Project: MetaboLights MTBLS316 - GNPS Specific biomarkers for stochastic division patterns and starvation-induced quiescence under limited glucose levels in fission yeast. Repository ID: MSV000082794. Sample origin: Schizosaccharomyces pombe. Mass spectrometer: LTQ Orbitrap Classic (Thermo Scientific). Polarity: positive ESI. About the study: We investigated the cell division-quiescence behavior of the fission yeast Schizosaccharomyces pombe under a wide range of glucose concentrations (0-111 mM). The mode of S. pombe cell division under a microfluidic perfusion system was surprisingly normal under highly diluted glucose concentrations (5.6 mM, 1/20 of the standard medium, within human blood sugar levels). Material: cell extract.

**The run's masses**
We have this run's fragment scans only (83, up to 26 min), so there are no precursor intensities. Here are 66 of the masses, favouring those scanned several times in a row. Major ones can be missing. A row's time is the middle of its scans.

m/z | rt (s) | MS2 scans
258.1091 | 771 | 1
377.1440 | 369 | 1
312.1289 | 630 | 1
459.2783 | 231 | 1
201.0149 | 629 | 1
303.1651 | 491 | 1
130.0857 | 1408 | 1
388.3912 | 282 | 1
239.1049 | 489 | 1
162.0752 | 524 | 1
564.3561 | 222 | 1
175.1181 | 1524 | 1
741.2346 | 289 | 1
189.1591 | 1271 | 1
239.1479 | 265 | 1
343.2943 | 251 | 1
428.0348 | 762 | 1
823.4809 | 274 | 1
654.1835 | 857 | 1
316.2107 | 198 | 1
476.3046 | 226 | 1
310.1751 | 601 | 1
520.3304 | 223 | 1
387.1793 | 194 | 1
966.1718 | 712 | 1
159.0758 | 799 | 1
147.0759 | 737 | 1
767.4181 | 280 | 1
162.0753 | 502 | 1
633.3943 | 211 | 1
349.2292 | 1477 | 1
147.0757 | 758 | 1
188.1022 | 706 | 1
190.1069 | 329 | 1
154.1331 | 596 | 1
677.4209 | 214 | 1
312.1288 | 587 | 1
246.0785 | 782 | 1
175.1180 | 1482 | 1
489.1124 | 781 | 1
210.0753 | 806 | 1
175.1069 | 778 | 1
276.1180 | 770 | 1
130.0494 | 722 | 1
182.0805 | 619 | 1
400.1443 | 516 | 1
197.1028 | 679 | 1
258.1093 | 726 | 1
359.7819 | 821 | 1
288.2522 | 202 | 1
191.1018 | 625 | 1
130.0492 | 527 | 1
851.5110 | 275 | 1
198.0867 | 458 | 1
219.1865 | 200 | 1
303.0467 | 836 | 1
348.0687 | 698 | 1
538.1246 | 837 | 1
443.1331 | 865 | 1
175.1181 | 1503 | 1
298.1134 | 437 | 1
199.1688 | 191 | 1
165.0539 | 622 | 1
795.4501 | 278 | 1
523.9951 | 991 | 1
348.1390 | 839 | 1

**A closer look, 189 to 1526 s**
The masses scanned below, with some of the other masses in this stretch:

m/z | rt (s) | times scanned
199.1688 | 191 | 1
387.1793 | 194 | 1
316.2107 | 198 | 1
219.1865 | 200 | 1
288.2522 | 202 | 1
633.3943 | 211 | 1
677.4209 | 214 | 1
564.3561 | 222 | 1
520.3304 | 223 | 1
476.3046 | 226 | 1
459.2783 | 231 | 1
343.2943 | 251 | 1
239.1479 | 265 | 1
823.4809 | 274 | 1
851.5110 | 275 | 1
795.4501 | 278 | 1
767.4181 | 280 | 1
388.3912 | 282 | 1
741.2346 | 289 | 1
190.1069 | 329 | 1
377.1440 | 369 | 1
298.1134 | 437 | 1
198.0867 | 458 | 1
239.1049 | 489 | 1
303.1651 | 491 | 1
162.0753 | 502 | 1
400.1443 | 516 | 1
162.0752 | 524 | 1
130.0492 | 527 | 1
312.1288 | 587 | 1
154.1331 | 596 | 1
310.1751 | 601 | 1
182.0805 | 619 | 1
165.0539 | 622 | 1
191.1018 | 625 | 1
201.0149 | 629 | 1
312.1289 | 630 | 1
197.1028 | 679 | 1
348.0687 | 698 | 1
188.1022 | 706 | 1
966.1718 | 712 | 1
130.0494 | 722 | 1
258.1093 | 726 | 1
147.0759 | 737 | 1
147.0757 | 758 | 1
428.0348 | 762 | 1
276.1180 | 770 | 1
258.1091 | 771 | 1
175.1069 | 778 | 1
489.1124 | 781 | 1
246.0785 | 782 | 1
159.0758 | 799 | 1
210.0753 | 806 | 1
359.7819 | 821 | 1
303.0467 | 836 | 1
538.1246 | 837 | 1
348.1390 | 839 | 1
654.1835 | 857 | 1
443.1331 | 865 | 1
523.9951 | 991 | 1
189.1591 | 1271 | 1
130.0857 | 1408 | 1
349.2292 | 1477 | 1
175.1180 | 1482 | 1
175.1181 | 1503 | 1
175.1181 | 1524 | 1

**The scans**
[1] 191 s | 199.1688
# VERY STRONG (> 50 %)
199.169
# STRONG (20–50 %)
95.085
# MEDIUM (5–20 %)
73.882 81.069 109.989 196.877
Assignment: Ion C12H23O2+, likely [M+H]+ of C12H22O2; structure open. (p = 0.77).
Chance of each structure for C12H22O2 [M+H]+:
  3-Oxododecanal, CCCCCCCCCC(=O)CC=O: 41%
  not listed: 59%
Annotated peaks:
  81.069 = C6H9+ loss of C6H14O2
  95.085 = C7H11+ loss of C5H12O2
  199.169 = precursor

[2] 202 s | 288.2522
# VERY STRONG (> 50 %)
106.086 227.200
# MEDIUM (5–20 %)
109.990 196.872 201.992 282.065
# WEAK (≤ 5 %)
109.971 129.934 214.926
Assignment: [M+H]+ of C16H33NO3; a weak lead is Lauryl diethanolamide, CCCCCCCCCCCC(=O)N(CCO)CCO or something close to it. (p = 0.64). Likely class: Fatty Acyls.
Annotated peaks:
  106.086 = C4H12NO2+ loss of C12H22O
  227.200 = C14H27O2+ loss of C2H7NO

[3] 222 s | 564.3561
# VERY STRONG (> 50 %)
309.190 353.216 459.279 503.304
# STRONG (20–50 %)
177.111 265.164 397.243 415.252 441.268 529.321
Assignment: Tentatively dodecaethylene glycol, OCCOCCOCCOCCOCCOCCOCCOCCOCCOCCOCCOCCO (C24H50O13, [M+NH4]+). (p = 0.67). Likely class: Organooxygen compounds.
Chance of each structure for C24H50O13 [M+NH4]+:
  dodecaethylene glycol, OCCOCCOCCOCCOCCOCCOCCOCCOCCOCCOCCOCCO: 67%
  not listed: 33%
Annotated peaks:
  177.111 = C8H17O4+
  265.164 = C12H25O6+
  309.190 = C14H29O7+
  415.252 = C18H39O10+ loss of C6H15NO3
  459.279 = C20H43O11+ loss of C4H11NO2
  503.304 = C22H47O12+ loss of C2H7NO
  529.321 = C24H49O12+ loss of H2O + NH3

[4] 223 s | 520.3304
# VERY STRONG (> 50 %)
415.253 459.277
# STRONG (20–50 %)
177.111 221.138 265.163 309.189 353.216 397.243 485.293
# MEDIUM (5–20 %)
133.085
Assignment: Tentatively undecaethylene glycol, OCCOCCOCCOCCOCCOCCOCCOCCOCCOCCOCCO (C22H46O12, [M+NH4]+). (p = 0.65). Likely class: Organooxygen compounds.
Chance of each structure for C22H46O12 [M+NH4]+:
  undecaethylene glycol, OCCOCCOCCOCCOCCOCCOCCOCCOCCOCCOCCO: 65%
  not listed: 35%
Annotated peaks:
  133.085 = C6H13O3+
  177.111 = C8H17O4+
  221.138 = C10H21O5+
  265.163 = C12H25O6+
  415.253 = C18H39O10+ loss of C4H11NO2
  459.277 = C20H43O11+ loss of C2H7NO
  485.293 = C22H45O11+ loss of H2O + NH3

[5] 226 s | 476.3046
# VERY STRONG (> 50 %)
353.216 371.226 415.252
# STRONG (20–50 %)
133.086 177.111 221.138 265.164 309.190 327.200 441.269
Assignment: Tentatively decaethylene glycol, OCCOCCOCCOCCOCCOCCOCCOCCOCCOCCO (C20H42O11, [M+NH4]+). (p = 0.53). Likely class: Organooxygen compounds.
Chance of each structure for C20H42O11 [M+NH4]+:
  decaethylene glycol, OCCOCCOCCOCCOCCOCCOCCOCCOCCOCCO: 53%
  CC(O)OCCOCCOCCOCCOCCOCCOCCOCCOCCO (in silico): 5%
  not listed: 42%
Annotated peaks:
  133.086 = C6H13O3+
  177.111 = C8H17O4+
  221.138 = C10H21O5+
  327.200 = C14H31O8+ loss of C6H15NO3
  371.226 = C16H35O9+ loss of C4H11NO2
  415.252 = C18H39O10+ loss of C2H7NO
  441.269 = C20H41O10+ loss of H2O + NH3

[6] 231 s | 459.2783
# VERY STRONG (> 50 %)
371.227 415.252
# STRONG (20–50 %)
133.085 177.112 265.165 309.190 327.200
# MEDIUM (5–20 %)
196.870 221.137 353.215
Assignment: [M+H]+ of C20H42O11, probably decaethylene glycol, OCCOCCOCCOCCOCCOCCOCCOCCOCCOCCO. (p = 0.70). Likely class: Organooxygen compounds.
Chance of each structure for C20H42O11 [M+H]+:
  decaethylene glycol, OCCOCCOCCOCCOCCOCCOCCOCCOCCOCCO: 70%
  not listed: 30%
Annotated peaks:
  133.085 = C6H13O3+ (piece *CCOCCOCCO)
  177.112 = C8H17O4+ (piece *CCOCCOCCOCCO)
  221.137 = C10H21O5+ (piece *CCOCCOCCOCCOCCO)
  265.165 = C12H25O6+ (piece *CCOCCOCCOCCOCCOCCO)
  309.190 = C14H29O7+ (piece *CCOCCOCCOCCOCCOCCOCCO)
  327.200 = C14H31O8+ (piece *OCCOCCOCCOCCOCCOCCOCCO)
  353.215 = C16H33O8+ (piece *CCOCCOCCOCCOCCOCCOCCOCCO)
  371.227 = C16H35O9+ (piece *OCCOCCOCCOCCOCCOCCOCCOCCO)
  415.252 = C18H39O10+ loss of C2H4O

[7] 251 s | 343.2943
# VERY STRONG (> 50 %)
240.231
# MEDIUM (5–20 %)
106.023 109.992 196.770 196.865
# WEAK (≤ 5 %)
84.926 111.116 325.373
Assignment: Ion formula C19H39N2O3+; adduct and structure open. (p = 0.99). Likely class: Carboxylic acids and derivatives.
Annotated peaks:
  111.116 = C8H15+
  240.231 = C15H30NO+ loss of C4H9NO2

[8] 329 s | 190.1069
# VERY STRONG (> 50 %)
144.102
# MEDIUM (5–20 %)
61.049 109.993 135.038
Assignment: Ion formula C8H16NO4+; adduct and structure open. (p = 0.99). Likely class: Carboxylic acids and derivatives.
Annotated peaks:
  144.102 = C7H14NO2+ loss of CH2O2

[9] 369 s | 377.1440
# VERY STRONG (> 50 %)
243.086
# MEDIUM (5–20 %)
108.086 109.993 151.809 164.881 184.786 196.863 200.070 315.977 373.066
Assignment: Tentatively Riboflavin, Cc1cc2nc3c(=O)[nH]c(=O)nc-3n(CC(O)C(O)C(O)CO)c2cc1C (C17H20N4O6, [M+H]+). (p = 0.67). Likely class: Pteridines and derivatives.
Chance of each structure for C17H20N4O6 [M+H]+:
  Riboflavin, Cc1cc2nc3c(=O)[nH]c(=O)nc-3n(CC(O)C(O)C(O)CO)c2cc1C: 67%
  Cc1ccc2c(nc3c(=O)[nH]c(=O)nc-3n2CC(O)C(O)C(O)CO)c1C: 6%
  not listed: 27%
Annotated peaks:
  200.070 = C12H10NO2+ loss of C5H11N3O4

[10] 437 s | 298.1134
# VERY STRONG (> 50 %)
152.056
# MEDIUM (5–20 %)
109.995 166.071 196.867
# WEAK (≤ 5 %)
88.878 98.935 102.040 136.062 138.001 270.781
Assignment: Ion formula C11H16N5O5+; adduct and structure open. (p = 1.00).
Annotated peaks:
  152.056 = C5H6N5O+ loss of C6H10O4
  166.071 = C6H8N5O+ loss of C5H8O4

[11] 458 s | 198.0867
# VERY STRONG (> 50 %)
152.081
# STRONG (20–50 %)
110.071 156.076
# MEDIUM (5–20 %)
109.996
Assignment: Best structure, with high confidence: N-Acetylhistidine, CC(=O)NC(Cc1cnc[nH]1)C(=O)O (C8H11N3O3, [M+H]+). (p = 0.92). Likely class: Carboxylic acids and derivatives.
Chance of each structure for C8H11N3O3 [M+H]+:
  N-Acetylhistidine, CC(=O)NC(Cc1cnc[nH]1)C(=O)O: 92%
  not listed: 8%
Annotated peaks:
  110.071 = C5H8N3+ histidine immonium
  152.081 = C7H10N3O+ loss of CH2O2
  156.076 = C6H10N3O2+ loss of C2H2O

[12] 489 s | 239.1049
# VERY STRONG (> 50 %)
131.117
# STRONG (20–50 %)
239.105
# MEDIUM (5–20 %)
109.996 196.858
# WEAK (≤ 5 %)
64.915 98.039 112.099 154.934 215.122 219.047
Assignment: Tentatively 4-(2-Hydroxyethyl)-1-piperazineethanesulfonic acid, O=S(=O)(O)CCN1CCN(CCO)CC1 (C8H18N2O4S, [M+H]+). (p = 0.64). Likely class: Diazinanes.
Chance of each structure for C8H18N2O4S [M+H]+:
  4-(2-Hydroxyethyl)-1-piperazineethanesulfonic acid, O=S(=O)(O)CCN1CCN(CCO)CC1: 64%
  not listed: 36%
Annotated peaks:
  131.117 = C6H15N2O+ loss of C2H4O3S
  239.105 = precursor

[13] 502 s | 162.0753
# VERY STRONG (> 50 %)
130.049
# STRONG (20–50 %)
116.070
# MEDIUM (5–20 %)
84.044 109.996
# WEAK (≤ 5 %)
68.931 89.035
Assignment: Ion C6H12NO4+, likely [M+H]+ of C6H11NO4; structure open. (p = 0.99). Likely class: Carboxylic acids and derivatives.
Chance of each structure for C6H11NO4 [M+H]+:
  Glutamic acid gamma methyl ester, COC(=O)CCC(N)C(=O)O: 32%
  not listed: 68%
Annotated peaks:
  84.044 = C4H6NO+ loss of C2H6O3
  116.070 = C5H10NO2+ loss of CH2O2
  130.049 = C5H8NO3+ loss of CH4O

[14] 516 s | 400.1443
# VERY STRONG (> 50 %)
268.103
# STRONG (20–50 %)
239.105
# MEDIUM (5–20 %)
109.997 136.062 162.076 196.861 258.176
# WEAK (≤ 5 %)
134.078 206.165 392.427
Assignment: Ion formula probably C15H22N5O8+. (p = 0.60).
Chance of each structure for C15H21N5O8 [M+H]+:
  OCC1OC(Nc2ncnc3c2ncn3C2OC(CO)C(O)C2O)C(O)C1O: 19%
  Nc1ncnc2c1ncn2C1OC(COC2OC(CO)C(O)C2O)C(O)C1O: 11%
  N=c1c2ncn(C3OC(CO)C(O)C3O)c2ncn1C1OC(CO)C(O)C1O: 6%
  Nc1ncnc2c1ncn2C1OC(COC2OCC(O)C(O)C2O)C(O)C1O: 5%
  not listed: 59%
Annotated peaks:
  136.062 = C5H6N5+
  162.076 = C6H12NO4+
  206.165 = C12H20N3+ loss of C3H2N2O8
  239.105 = C14H13N3O+•
  268.103 = C10H14N5O4+ loss of C5H8O4

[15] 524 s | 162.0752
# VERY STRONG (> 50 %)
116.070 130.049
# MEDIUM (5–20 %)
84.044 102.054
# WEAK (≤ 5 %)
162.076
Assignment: Ion C6H12NO4+, likely [M+H]+ of C6H11NO4; structure open. (p = 0.99). Likely class: Carboxylic acids and derivatives.
Chance of each structure for C6H11NO4 [M+H]+:
  Glutamic acid gamma methyl ester, COC(=O)CCC(N)C(=O)O: 32%
  not listed: 68%
Annotated peaks:
  84.044 = C4H6NO+ loss of C2H6O3
  102.054 = C4H8NO2+ loss of C2H4O2
  116.070 = C5H10NO2+ loss of CH2O2
  130.049 = C5H8NO3+ loss of CH4O
  162.076 = precursor

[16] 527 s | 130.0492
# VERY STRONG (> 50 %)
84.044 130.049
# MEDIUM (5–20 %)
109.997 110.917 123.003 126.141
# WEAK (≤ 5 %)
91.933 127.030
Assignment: Ion C5H8NO3+, likely [M+H]+ of C5H7NO3; structure open. (p = 0.97).
Annotated peaks:
  84.044 = C4H6NO+ loss of CH2O2
  130.049 = precursor

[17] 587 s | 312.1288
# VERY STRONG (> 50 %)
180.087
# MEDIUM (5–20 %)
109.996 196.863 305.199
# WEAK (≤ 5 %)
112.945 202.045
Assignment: Ion C12H18N5O5+, likely [M+H]+ of C12H17N5O5; structure open. (p = 0.86).
Chance of each structure for C12H17N5O5 [M+H]+:
  N2,N2-Dimethylguanosine, CN(C)c1nc2c(ncn2C2OC(CO)C(O)C2O)c(=O)[nH]1: 49%
  OCCNc1ncnc2c1ncn2C1OC(CO)C(O)C1O: 3%
  not listed: 48%
Annotated peaks:
  180.087 = C7H10N5O+ loss of C5H8O4
  202.045 = C6H8N3O5+ loss of C6H10N2

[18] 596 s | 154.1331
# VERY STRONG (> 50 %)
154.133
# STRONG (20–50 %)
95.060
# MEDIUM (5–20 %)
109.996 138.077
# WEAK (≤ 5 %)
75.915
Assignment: Ion C8H16N3+, likely [M+H]+ of C8H15N3; structure open. (p = 0.90).
Chance of each structure for C8H15N3 [M+H]+:
  CNCCCc1nc[nH]c1C (in silico): 6%
  N-[(1-methylpyrazol-4-yl)methyl]propan-2-amine, CC(C)NCc1cnn(C)c1: 4%
  not listed: 90%
Annotated peaks:
  95.060 = C5H7N2+ loss of C3H9N
  154.133 = precursor

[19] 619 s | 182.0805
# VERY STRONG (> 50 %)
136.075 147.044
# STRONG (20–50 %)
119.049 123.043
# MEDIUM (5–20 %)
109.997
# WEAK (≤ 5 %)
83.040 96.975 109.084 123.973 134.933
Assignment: Best structure, with high confidence: Tyrosine, NC(Cc1ccc(O)cc1)C(=O)O (C9H11NO3, [M+H]+). (p = 0.93). Likely class: Carboxylic acids and derivatives.
Chance of each structure for C9H11NO3 [M+H]+:
  Tyrosine, NC(Cc1ccc(O)cc1)C(=O)O: 93%
  not listed: 7%
Annotated peaks:
  119.049 = C8H7O+ loss of CH5NO2
  123.043 = C7H7O2+ loss of C2H5NO
  136.075 = C8H10NO+ tyrosine immonium
  147.044 = C9H7O2+ loss of H2O + NH3

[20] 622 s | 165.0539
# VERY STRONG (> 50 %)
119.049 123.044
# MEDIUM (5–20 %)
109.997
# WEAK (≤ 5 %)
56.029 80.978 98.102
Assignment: Ion formula C9H9O3+; adduct and structure open. (p = 0.97).
Annotated peaks:
  119.049 = C8H7O+ loss of CH2O2
  123.044 = C7H7O2+ loss of C2H2O

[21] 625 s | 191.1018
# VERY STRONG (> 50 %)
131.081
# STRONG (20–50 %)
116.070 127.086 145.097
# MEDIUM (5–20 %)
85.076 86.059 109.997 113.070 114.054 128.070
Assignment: Ion C7H15N2O4+, likely [M+H]+ of C7H14N2O4; structure open. (p = 0.96). Likely class: Carboxylic acids and derivatives.
Annotated peaks:
  85.076 = C4H9N2+ loss of C3H6O4
  86.059 = C4H8NO+ loss of C3H7NO3
  113.070 = C5H9N2O+ loss of C2H6O3
  114.054 = C5H8NO2+ loss of C2H7NO2
  116.070 = C5H10NO2+ loss of C2H5NO2
  127.086 = C6H11N2O+ loss of CH2O2 + H2O
  128.070 = C6H10NO2+ loss of CH5NO2
  131.081 = C5H11N2O2+ loss of C2H4O2
  145.097 = C6H13N2O2+ loss of CH2O2

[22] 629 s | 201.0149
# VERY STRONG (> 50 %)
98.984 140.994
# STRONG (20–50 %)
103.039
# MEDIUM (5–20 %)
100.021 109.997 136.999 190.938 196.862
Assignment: Ion C4H10O7P+, likely [M+H]+ of C4H9O7P; structure open. (p = 0.85).
Chance of each structure for C4H9O7P [M+H]+:
  Erythrose 4-phosphate, O=CC(O)C(O)COP(=O)(O)O: 21%
  not listed: 79%
Annotated peaks:
  98.984 = H4O4P+ loss of C4H6O3
  103.039 = C4H7O3+ loss of H3PO4
  136.999 = C3H6O4P+ loss of CH2O2 + H2O
  140.994 = C2H6O5P+ loss of C2H4O2

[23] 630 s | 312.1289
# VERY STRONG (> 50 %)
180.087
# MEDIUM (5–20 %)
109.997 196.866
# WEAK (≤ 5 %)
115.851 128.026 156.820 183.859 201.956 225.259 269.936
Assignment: Ion C12H18N5O5+, likely [M+H]+ of C12H17N5O5; structure open. (p = 0.71).
Chance of each structure for C12H17N5O5 [M+H]+:
  N2,N2-Dimethylguanosine, CN(C)c1nc2c(ncn2C2OC(CO)C(O)C2O)c(=O)[nH]1: 49%
  not listed: 51%
Annotated peaks:
  180.087 = C7H10N5O+ loss of C5H8O4

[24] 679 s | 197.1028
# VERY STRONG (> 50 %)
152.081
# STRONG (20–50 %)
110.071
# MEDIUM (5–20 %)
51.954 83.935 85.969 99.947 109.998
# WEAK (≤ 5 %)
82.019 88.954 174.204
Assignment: Precursor loses CH3NO to 152.081. Candidate ion formulas, none certain: C8H13N4O2+, score 0.20.

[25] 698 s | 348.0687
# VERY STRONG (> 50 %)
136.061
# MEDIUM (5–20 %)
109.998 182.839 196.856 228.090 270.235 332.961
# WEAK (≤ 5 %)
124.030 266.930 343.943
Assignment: Ion C10H15N5O7P+, likely [M+H]+ of C10H14N5O7P; structure open. (p = 0.80).
Chance of each structure for C10H14N5O7P [M+H]+:
  2'-Adenylic acid, Nc1ncnc2c1ncn2C1OC(CO)C(O)C1OP(=O)(O)O: 28%
  3'-AMP, Nc1ncnc2c1ncn2C1OC(CO)C(OP(=O)(O)O)C1O: 4%
  adenosine 5'-monophosphate, Nc1ncnc2c1ncn2C1OC(COP(=O)(O)O)C(O)C1O: 3%
  not listed: 65%
Annotated peaks:
  109.998 = C3N3O2+
  136.061 = C5H6N5+

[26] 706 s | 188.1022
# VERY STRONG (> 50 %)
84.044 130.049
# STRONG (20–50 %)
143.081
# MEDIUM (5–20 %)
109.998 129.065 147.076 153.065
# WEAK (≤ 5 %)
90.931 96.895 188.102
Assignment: Ion C7H14N3O3+, likely [M+H]+ of C7H13N3O3; structure open. (p = 0.93). Likely class: Carboxylic acids and derivatives.
Chance of each structure for C7H13N3O3 [M+H]+:
  CC(=N)NC(=O)CCC(N)C(=O)O (in silico): 11%
  C=C(N)NC(CCC(N)=O)C(=O)O (in silico): 6%
  not listed: 83%
Annotated peaks:
  84.044 = C4H6NO+ loss of C3H8N2O2
  129.065 = C5H9N2O2+ loss of C2H5NO
  130.049 = C5H8NO3+ loss of C2H6N2
  143.081 = C6H11N2O2+ loss of CH3NO
  147.076 = C5H11N2O3+ loss of C2H3N
  153.065 = C7H9N2O2+ loss of H2O + NH3
  188.102 = precursor

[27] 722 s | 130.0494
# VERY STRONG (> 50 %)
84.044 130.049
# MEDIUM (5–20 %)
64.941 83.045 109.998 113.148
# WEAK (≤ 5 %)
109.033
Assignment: Ion C5H8NO3+, likely [M+H]+ of C5H7NO3; structure open. (p = 0.97).
Chance of each structure for C5H7NO3 [M+H]+:
  Pyroglutamic acid, O=C1CCC(C(=O)O)N1: 15%
  not listed: 85%
Annotated peaks:
  84.044 = C4H6NO+ loss of CH2O2
  130.049 = precursor

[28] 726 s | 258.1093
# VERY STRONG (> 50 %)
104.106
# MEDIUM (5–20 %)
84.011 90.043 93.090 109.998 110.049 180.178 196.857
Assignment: Ion formula probably C8H21NO6P+. (p = 0.82). Likely class: Glycerophospholipids.
Annotated peaks:
  104.106 = C5H14NO+ loss of C3H7O5P

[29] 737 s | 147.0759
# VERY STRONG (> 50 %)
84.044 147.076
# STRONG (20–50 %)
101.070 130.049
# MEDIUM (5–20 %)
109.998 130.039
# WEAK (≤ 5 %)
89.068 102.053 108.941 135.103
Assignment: [M+H]+ of C5H10N2O3, probably Glutamine, NC(=O)CCC(N)C(=O)O. (p = 0.89). Likely class: Carboxylic acids and derivatives.
Chance of each structure for C5H10N2O3 [M+H]+:
  Glutamine, NC(=O)CCC(N)C(=O)O: 89%
  not listed: 11%
Annotated peaks:
  84.044 = C4H6NO+ loss of CH5NO2
  101.070 = C4H9N2O+ loss of CH2O2
  130.049 = C5H8NO3+ loss of NH3
  147.076 = precursor

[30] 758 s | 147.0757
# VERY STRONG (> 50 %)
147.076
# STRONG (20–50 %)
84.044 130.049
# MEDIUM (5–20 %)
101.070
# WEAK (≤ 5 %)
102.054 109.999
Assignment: Best structure, with high confidence: Glutamine, NC(=O)CCC(N)C(=O)O (C5H10N2O3, [M+H]+). (p = 0.91). Likely class: Carboxylic acids and derivatives.
Chance of each structure for C5H10N2O3 [M+H]+:
  Glutamine, NC(=O)CCC(N)C(=O)O: 91%
  not listed: 9%
Annotated peaks:
  84.044 = C4H6NO+ loss of CH5NO2
  101.070 = C4H9N2O+ loss of CH2O2
  130.049 = C5H8NO3+ loss of NH3
  147.076 = precursor

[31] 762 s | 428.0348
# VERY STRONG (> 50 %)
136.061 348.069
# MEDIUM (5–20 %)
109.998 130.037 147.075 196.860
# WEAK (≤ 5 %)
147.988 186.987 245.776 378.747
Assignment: Tentatively Adenosine 5'-diphosphate, Nc1ncnc2c1ncn2C1OC(COP(=O)(O)OP(=O)(O)O)C(O)C1O (C10H15N5O10P2, [M+H]+). (p = 0.65). Likely class: Purine nucleotides.
Chance of each structure for C10H15N5O10P2 [M+H]+:
  Adenosine 5'-diphosphate, Nc1ncnc2c1ncn2C1OC(COP(=O)(O)OP(=O)(O)O)C(O)C1O: 65%
  Adenosine 3',5'-diphosphate, Nc1ncnc2c1ncn2C1OC(COP(=O)(O)O)C(OP(=O)(O)O)C1O: 4%
  not listed: 31%
Annotated peaks:
  109.998 = C3N3O2+
  136.061 = C5H6N5+
  147.075 = C5H11N2O3+
  348.069 = C10H15N5O7P+ loss of HPO3

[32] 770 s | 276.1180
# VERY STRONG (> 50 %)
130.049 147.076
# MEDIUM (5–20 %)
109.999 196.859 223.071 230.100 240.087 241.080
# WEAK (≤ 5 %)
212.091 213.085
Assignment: Ion formula C10H18N3O6+; adduct and structure open. (p = 1.00). Likely class: Carboxylic acids and derivatives.
Annotated peaks:
  109.999 = C3N3O2+
  130.049 = C5H8NO3+ loss of C5H10N2O3
  147.076 = C5H11N2O3+ loss of C5H7NO3
  213.085 = C9H13N2O4+ loss of CH5NO2
  223.071 = C10H11N2O4+ loss of 2 H2O + NH3
  241.080 = C10H13N2O5+ loss of H2O + NH3

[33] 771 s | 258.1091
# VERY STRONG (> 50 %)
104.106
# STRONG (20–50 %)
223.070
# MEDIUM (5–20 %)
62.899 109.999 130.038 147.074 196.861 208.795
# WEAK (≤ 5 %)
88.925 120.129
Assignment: Ion formula probably C8H21NO6P+. (p = 0.86). Likely class: Glycerophospholipids.
Annotated peaks:
  104.106 = C5H14NO+ loss of C3H7O5P

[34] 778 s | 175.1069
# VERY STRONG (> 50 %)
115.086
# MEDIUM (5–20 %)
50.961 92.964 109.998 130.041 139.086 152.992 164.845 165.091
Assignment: Ion C7H15N2O3+, likely [M+H]+ of C7H14N2O3; structure open. A better scan would help confirm this. (p = 0.89).
Chance of each structure for C7H14N2O3 [M+H]+:
  N-Alpha-Acetyl-Ornithine, CC(=O)NC(CCCN)C(=O)O: 11%
  not listed: 89%
Annotated peaks:
  115.086 = C5H11N2O+ loss of C2H4O2
  139.086 = C7H11N2O+ loss of 2 H2O

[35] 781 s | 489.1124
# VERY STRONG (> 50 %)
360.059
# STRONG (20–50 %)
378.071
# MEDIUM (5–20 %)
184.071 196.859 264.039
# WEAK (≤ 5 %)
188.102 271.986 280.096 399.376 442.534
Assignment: Citicoline, C14H26N4O11P2, [M+H]+, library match (level 2). SMILES C[N+](C)(C)CCOP(=O)(O)OP(=O)([O-])OCC1OC(n2ccc(=N)nc2O)C(O)C1O. Compound class: Nucleosides, nucleotides, and analogues / Pyrimidine nucleotides.
Annotated peaks:
  280.096 = C9H20N3O3P2+
  378.071 = C10H22NO10P2+ loss of C4H5N3O

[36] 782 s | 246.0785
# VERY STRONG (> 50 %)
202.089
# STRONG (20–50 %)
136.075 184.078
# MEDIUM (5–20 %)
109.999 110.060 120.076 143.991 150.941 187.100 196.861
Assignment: Precursor loses CO2 to 202.089. Candidate ion formulas, none certain: C10H16NO4S+, score 0.64. Top candidate: [M+H]+ of C10H15NO4S. Assuming C10H16NO4S+: assigned ions: 202.089 C9H16NO2S+, 184.078 C9H14NOS+, 136.075 C8H10NO+, 110.060 C6H8NO+.

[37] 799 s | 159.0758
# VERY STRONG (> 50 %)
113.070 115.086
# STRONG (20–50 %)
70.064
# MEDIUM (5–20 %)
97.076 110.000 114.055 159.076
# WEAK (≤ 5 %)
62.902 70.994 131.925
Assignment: Ion C6H11N2O3+, likely [M+H]+ of C6H10N2O3; structure open. (p = 0.88). Likely class: Carboxylic acids and derivatives.
Chance of each structure for C6H10N2O3 [M+H]+:
  3-amino-2-oxopiperidine-1-carboxylic acid, NC1CCCN(C(=O)O)C1=O: 9%
  2-oxo-1,3-diazepane-4-carboxylic acid, O=C1NCCCC(C(=O)O)N1: 5%
  not listed: 86%
Annotated peaks:
  70.064 = C4H8N+ loss of C2H3NO3
  97.076 = C5H9N2+ loss of CH2O3
  113.070 = C5H9N2O+ loss of CH2O2
  114.055 = C5H8NO2+ loss of CH3NO
  115.086 = C5H11N2O+ loss of CO2
  159.076 = precursor

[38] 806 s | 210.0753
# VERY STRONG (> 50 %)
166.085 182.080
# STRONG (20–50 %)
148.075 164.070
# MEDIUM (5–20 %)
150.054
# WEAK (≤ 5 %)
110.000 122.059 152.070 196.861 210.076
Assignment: Ion C10H12NO4+, likely [M+H]+ of C10H11NO4; structure open. (p = 0.92).
Annotated peaks:
  148.075 = C9H10NO+ loss of CH2O3
  150.054 = C8H8NO2+ loss of C2H4O2
  152.070 = C8H10NO2+ loss of C2H2O2
  164.070 = C9H10NO2+ loss of CH2O2
  166.085 = C9H12NO2+ loss of CO2
  182.080 = C9H12NO3+ loss of CO
  210.076 = precursor

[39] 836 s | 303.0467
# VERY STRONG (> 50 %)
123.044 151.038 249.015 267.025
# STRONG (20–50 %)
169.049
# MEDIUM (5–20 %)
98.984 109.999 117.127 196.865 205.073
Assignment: Ion C8H16O10P+, likely [M+H]+ of C8H15O10P; structure open. (p = 0.95).
Chance of each structure for C8H15O10P [M+H]+:
  O=C(O)CC1OC(COP(=O)(O)O)C(O)C(O)C1O: 9%
  O=C(O)C(=O)CC(O)CC(O)C(O)COP(=O)(O)O (in silico): 4%
  not listed: 87%
Annotated peaks:
  98.984 = H4O4P+
  123.044 = C7H7O2+
  151.038 = C8H7O3+
  249.015 = C8H10O7P+ loss of 3 H2O
  267.025 = C8H12O8P+ loss of 2 H2O

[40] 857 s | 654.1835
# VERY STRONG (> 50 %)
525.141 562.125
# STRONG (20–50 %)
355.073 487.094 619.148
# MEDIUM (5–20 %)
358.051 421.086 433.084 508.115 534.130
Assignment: Precursor loses H2O + NH3 to 619.148, C5H7NO3 to 525.141.

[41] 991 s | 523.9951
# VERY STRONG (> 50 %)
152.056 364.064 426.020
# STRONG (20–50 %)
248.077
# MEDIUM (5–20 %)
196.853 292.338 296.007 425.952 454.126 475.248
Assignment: Ion C10H17N5O14P3+, likely [M+H]+ of C10H16N5O14P3; structure open. (p = 0.96).
Annotated peaks:
  426.020 = C10H14N5O10P2+ loss of H3PO4

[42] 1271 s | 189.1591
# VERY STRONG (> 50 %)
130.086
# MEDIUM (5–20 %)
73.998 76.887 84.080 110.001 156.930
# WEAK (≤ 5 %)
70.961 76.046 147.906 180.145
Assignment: Ion formula C9H21N2O2+; adduct and structure open. (p = 0.92). Likely class: Carboxylic acids and derivatives.
Annotated peaks:
  84.080 = C5H10N+ loss of C4H11NO2
  130.086 = C6H12NO2+ loss of C3H9N

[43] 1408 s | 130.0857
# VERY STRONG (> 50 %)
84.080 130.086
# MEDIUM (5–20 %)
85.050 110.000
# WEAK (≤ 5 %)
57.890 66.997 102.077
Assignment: Ion C6H12NO2+, likely [M+H]+ of C6H11NO2; structure open. (p = 0.98). Likely class: Carboxylic acids and derivatives.
Annotated peaks:
  84.080 = C5H10N+ loss of CH2O2
  130.086 = precursor

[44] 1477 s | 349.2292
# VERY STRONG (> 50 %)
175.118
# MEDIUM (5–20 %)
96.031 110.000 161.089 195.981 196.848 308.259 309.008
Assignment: Ion formula probably C12H29N8O4+. Another ion of the same compound would help confirm this. (p = 0.72).
Annotated peaks:
  175.118 = C6H15N4O2+ loss of C6H14N4O2

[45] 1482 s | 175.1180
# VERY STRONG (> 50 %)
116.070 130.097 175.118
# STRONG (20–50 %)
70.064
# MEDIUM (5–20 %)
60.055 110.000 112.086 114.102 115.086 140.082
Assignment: Formula C6H14N4O2, ion [M+H]+. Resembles Arginine (N=C(N)NCCCC(N)C(=O)O) but not peak for peak; possibly an isomer. Class: Organic acids and derivatives / Carboxylic acids and derivatives.
Annotated peaks:
  70.064 = C4H8N+ loss of C2H7N3O2
  112.086 = C5H10N3+ loss of CH5NO2
  116.070 = C5H10NO2+ loss of CH5N3
  130.097 = C5H12N3O+ loss of CH3NO
  175.118 = precursor

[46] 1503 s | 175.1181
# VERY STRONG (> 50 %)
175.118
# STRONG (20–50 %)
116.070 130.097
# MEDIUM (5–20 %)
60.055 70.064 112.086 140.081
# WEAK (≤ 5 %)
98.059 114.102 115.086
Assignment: Putatively Arginine (C6H14N4O2, [M+H]+): N=C(N)NCCCC(N)C(=O)O. (Carboxylic acids and derivatives).
Annotated peaks:
  70.064 = C4H8N+ loss of C2H7N3O2
  112.086 = C5H10N3+ loss of CH5NO2
  116.070 = C5H10NO2+ (piece *CCCC(N)C(=O)O)
  130.097 = C5H12N3O+ loss of CH3NO
  175.118 = precursor

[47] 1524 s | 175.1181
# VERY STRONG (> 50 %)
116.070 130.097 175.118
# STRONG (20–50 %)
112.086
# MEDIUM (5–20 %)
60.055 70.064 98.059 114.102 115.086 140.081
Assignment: Formula C6H14N4O2, ion [M+H]+. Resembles Arginine (N=C(N)NCCCC(N)C(=O)O) but not peak for peak; possibly an isomer. Class: Organic acids and derivatives > Carboxylic acids and derivatives.
Annotated peaks:
  70.064 = C4H8N+ loss of C2H7N3O2
  112.086 = C5H10N3+ loss of CH5NO2
  116.070 = C5H10NO2+ loss of CH5N3
  130.097 = C5H12N3O+ loss of CH3NO
  175.118 = precursor

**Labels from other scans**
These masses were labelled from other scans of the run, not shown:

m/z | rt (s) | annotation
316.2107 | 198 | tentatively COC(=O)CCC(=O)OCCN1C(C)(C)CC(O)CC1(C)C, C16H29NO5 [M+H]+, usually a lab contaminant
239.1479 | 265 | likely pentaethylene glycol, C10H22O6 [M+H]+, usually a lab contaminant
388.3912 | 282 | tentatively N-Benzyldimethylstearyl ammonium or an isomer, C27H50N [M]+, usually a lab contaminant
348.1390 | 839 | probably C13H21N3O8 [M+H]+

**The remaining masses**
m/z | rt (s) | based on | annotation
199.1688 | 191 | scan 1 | probably C12H22O2 [M+H]+
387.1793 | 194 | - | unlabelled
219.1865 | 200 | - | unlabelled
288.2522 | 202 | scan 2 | tentatively Lauryl diethanolamide or an isomer, C16H33NO3 [M+H]+, usually a lab contaminant
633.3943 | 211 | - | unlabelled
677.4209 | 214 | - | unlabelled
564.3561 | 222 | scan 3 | tentatively dodecaethylene glycol, C24H50O13 [M+NH4]+, usually a lab contaminant
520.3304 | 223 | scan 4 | tentatively undecaethylene glycol, C22H46O12 [M+NH4]+, usually a lab contaminant
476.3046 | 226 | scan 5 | tentatively decaethylene glycol, C20H42O11 [M+NH4]+, usually a lab contaminant
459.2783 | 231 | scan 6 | likely decaethylene glycol, C20H42O11 [M+H]+, usually a lab contaminant
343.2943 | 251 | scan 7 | C19H39N2O3+
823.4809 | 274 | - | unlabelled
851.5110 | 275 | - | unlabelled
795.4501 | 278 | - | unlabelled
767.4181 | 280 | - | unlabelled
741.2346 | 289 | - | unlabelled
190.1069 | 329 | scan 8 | C8H16NO4+
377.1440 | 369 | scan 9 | tentatively Riboflavin, C17H20N4O6 [M+H]+
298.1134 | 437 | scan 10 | C11H16N5O5+
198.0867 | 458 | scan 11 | N-Acetylhistidine, C8H11N3O3 [M+H]+
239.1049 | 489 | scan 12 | tentatively 4-(2-Hydroxyethyl)-1-piperazineethanesulfonic acid, C8H18N2O4S [M+H]+, usually a lab contaminant
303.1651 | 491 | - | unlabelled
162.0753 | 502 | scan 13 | probably C6H11NO4 [M+H]+
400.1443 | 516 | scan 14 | tentatively C15H22N5O8+
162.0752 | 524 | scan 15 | probably C6H11NO4 [M+H]+
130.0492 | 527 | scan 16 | probably C5H7NO3 [M+H]+
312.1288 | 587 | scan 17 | probably C12H17N5O5 [M+H]+
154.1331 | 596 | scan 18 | probably C8H15N3 [M+H]+
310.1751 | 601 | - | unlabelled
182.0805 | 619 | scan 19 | Tyrosine, C9H11NO3 [M+H]+
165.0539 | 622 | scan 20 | C9H9O3+
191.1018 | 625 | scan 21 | probably C7H14N2O4 [M+H]+
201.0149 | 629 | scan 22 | probably C4H9O7P [M+H]+
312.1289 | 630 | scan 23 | probably C12H17N5O5 [M+H]+
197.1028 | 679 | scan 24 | unlabelled
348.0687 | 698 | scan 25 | probably C10H14N5O7P [M+H]+
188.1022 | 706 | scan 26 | probably C7H13N3O3 [M+H]+
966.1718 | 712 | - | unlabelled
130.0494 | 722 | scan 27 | probably C5H7NO3 [M+H]+
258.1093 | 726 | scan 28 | tentatively C8H21NO6P+
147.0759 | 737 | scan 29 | likely Glutamine, C5H10N2O3 [M+H]+
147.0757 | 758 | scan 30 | Glutamine, C5H10N2O3 [M+H]+
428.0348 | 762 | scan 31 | tentatively Adenosine 5'-diphosphate, C10H15N5O10P2 [M+H]+
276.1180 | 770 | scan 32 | C10H18N3O6+
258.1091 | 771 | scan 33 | tentatively C8H21NO6P+
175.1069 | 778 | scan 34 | probably C7H14N2O3 [M+H]+
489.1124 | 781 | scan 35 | putatively Citicoline, C14H26N4O11P2 [M+H]+
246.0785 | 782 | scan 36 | unlabelled
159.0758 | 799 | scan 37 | probably C6H10N2O3 [M+H]+
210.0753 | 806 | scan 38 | probably C10H11NO4 [M+H]+
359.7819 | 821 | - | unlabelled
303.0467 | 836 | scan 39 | probably C8H15O10P [M+H]+
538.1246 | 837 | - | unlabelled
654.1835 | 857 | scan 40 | unlabelled
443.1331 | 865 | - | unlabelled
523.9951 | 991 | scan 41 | probably C10H16N5O14P3 [M+H]+
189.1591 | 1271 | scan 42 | C9H21N2O2+
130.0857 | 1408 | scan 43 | probably C6H11NO2 [M+H]+
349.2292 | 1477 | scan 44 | tentatively C12H29N8O4+
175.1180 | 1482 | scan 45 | tentatively Arginine or an isomer, C6H14N4O2 [M+H]+
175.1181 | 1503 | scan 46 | putatively Arginine, C6H14N4O2 [M+H]+
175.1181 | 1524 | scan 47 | tentatively Arginine or an isomer, C6H14N4O2 [M+H]+